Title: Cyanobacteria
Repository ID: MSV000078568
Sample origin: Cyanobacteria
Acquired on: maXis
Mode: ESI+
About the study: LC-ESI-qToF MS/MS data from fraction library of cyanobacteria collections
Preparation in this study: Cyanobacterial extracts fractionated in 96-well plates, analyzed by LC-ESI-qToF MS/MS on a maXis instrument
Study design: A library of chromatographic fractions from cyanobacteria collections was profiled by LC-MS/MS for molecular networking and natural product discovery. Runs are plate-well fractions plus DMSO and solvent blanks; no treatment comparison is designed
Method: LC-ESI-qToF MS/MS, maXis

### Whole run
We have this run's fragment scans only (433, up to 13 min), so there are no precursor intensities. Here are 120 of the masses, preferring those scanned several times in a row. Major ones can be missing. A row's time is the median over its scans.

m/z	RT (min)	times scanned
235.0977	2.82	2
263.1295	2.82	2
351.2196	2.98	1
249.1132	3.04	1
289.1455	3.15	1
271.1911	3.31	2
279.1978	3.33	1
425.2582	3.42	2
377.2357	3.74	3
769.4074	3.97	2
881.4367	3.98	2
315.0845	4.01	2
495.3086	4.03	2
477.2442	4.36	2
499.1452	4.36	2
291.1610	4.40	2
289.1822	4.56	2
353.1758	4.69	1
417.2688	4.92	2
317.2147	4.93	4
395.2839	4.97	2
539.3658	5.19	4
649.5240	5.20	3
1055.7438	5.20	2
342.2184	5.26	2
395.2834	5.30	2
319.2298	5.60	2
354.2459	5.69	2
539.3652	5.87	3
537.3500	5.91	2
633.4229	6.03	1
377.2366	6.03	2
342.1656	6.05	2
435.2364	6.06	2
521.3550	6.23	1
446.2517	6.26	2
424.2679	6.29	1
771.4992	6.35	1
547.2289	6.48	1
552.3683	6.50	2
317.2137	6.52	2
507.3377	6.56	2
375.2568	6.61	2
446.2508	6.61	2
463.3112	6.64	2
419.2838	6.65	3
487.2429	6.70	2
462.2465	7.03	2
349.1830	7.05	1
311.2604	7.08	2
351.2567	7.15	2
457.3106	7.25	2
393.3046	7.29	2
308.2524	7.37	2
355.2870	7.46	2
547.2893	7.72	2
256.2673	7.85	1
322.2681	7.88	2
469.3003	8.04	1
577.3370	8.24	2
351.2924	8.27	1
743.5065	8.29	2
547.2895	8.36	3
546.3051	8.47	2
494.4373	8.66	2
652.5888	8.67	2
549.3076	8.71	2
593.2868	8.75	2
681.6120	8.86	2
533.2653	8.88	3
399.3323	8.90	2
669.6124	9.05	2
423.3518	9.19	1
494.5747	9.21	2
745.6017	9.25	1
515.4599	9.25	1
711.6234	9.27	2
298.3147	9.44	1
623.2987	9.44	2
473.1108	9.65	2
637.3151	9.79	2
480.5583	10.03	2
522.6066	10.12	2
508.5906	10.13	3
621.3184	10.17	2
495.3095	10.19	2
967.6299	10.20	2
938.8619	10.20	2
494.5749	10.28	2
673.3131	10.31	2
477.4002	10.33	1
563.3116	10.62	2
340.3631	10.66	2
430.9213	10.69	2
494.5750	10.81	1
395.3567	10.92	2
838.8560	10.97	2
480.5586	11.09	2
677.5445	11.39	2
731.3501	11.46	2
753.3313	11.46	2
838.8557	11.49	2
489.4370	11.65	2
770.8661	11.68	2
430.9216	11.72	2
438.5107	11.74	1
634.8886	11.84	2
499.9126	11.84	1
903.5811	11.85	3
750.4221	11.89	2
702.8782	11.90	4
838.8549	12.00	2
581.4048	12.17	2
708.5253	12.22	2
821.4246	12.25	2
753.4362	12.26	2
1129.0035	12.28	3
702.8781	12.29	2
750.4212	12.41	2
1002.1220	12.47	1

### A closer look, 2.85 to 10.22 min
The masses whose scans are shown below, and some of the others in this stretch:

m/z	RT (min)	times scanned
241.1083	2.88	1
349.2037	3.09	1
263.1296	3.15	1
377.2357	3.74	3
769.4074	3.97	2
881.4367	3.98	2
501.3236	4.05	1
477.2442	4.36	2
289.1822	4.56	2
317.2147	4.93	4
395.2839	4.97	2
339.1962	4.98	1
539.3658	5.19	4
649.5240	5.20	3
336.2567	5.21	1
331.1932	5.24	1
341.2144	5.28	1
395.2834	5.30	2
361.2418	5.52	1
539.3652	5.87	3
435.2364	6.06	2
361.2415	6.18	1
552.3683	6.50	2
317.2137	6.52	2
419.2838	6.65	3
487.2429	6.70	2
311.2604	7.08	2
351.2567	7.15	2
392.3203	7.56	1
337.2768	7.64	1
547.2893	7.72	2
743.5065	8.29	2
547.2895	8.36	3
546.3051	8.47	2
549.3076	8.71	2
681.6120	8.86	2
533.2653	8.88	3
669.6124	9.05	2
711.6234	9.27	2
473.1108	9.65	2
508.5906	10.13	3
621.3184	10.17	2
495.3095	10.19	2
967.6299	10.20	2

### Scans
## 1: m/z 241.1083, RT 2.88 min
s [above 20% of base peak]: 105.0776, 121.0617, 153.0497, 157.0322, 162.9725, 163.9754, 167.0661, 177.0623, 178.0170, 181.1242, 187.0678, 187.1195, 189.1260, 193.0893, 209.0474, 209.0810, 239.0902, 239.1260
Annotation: Tentative composition C12H17O5+. This ion alone may not settle the call.

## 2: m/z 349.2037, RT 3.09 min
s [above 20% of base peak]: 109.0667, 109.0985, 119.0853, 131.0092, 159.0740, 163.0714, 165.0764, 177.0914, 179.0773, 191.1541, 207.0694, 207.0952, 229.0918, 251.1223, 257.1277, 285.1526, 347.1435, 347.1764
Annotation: Tentative composition C20H29O5+. A better scan would help confirm this. Some main peaks are unassigned, so the spectrum may be mixed.

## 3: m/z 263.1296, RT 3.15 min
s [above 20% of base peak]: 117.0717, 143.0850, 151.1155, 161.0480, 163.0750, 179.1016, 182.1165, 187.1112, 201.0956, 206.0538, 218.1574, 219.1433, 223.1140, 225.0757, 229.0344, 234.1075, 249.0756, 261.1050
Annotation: Tentative composition C15H19O4+. A better scan would help confirm this.

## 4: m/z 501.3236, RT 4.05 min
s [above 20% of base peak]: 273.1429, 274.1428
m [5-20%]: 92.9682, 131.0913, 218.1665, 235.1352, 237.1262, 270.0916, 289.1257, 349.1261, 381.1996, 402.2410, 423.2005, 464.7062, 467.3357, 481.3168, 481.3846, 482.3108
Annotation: Tentative composition C30H45O6+. A better scan would help confirm this. Some main peaks are unassigned, so the spectrum may be mixed.

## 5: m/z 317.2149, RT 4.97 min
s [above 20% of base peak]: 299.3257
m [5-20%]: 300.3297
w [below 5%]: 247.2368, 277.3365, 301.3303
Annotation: Tentative composition C20H29O3+. A better scan would help confirm this.

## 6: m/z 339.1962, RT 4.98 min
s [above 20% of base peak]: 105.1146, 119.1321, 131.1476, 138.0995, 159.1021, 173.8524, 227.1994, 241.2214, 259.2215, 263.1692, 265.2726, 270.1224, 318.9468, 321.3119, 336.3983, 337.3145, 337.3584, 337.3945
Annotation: Tentative composition C20H28NaO3+. This ion alone may not settle the call.

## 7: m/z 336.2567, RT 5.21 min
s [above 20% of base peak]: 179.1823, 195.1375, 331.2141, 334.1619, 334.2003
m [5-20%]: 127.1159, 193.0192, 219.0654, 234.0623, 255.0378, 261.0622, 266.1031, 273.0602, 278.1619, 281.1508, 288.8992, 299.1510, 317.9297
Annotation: Tentative composition C20H34NO3+. A better scan would help confirm this.

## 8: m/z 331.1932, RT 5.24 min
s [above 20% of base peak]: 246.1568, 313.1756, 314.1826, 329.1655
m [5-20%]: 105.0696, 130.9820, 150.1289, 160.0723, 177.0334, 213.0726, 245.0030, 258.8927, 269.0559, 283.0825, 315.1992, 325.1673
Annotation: Tentative composition C20H27O4+. A better scan would help confirm this.

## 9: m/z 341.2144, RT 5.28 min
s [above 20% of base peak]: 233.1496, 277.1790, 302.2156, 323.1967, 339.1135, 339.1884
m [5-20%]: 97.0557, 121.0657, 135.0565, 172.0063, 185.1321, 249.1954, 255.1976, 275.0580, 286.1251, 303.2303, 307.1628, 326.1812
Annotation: Tentative composition C22H29O3+. A better scan would help confirm this.

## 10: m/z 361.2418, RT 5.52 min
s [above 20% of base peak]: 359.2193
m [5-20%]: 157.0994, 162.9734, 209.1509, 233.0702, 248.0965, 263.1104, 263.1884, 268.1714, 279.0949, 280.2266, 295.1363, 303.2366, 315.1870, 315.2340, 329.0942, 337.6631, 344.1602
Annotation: Tentative composition C22H33O4+. A better scan would help confirm this.

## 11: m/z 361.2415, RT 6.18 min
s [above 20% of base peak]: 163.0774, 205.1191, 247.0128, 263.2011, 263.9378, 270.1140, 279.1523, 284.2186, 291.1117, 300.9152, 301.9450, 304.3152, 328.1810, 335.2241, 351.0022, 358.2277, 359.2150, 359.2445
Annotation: Tentative composition C22H33O4+. A better scan would help confirm this.

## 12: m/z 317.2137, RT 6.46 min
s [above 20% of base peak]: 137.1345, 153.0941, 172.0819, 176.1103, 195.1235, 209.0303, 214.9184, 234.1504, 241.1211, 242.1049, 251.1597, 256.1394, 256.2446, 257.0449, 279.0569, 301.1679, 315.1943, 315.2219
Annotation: Tentative composition C20H29O3+. A better scan would help confirm this.

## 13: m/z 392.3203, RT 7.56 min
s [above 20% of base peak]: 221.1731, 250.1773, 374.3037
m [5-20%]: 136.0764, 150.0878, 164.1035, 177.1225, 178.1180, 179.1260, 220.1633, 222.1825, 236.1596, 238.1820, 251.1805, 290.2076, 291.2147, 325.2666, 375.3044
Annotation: Tentative composition C24H42NO3+. A better scan would help confirm this.

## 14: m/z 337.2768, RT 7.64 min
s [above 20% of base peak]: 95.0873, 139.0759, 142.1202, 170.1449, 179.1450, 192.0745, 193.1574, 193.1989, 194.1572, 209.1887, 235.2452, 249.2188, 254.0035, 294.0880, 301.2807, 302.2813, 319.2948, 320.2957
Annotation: Tentative composition C21H37O3+. A better scan would help confirm this.

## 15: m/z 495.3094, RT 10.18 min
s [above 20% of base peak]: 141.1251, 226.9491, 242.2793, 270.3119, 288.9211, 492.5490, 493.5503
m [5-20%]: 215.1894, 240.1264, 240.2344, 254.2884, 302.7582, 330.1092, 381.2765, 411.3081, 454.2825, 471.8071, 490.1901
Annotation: Tentative composition C29H44NaO5+. This ion alone may not settle the call.

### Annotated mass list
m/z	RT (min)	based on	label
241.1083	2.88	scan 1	tentatively C12H17O5+
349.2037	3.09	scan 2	tentatively C20H29O5+ (the spectrum may be mixed)
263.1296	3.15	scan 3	tentatively C15H19O4+
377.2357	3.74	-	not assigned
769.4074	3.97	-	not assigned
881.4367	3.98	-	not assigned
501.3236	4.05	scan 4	tentatively C30H45O6+ (the spectrum may be mixed)
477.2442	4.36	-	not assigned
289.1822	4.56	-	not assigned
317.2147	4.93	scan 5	tentatively C20H29O3+
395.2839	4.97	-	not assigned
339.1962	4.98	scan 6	tentatively C20H28NaO3+
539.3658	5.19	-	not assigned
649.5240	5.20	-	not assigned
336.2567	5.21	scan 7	tentatively C20H34NO3+
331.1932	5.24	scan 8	tentatively C20H27O4+
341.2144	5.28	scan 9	tentatively C22H29O3+
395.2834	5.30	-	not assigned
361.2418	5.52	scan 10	tentatively C22H33O4+
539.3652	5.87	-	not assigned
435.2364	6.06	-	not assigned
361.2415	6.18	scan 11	tentatively C22H33O4+
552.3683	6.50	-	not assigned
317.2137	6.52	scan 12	tentatively C20H29O3+
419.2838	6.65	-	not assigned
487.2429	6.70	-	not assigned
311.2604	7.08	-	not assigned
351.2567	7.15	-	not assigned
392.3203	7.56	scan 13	tentatively C24H42NO3+
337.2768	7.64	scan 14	tentatively C21H37O3+
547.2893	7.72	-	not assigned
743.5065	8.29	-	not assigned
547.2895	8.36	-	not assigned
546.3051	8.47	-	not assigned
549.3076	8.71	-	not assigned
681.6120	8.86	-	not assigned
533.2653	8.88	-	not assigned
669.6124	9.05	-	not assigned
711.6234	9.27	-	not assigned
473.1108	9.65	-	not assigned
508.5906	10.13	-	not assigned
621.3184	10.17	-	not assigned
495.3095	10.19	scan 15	tentatively C29H44NaO5+
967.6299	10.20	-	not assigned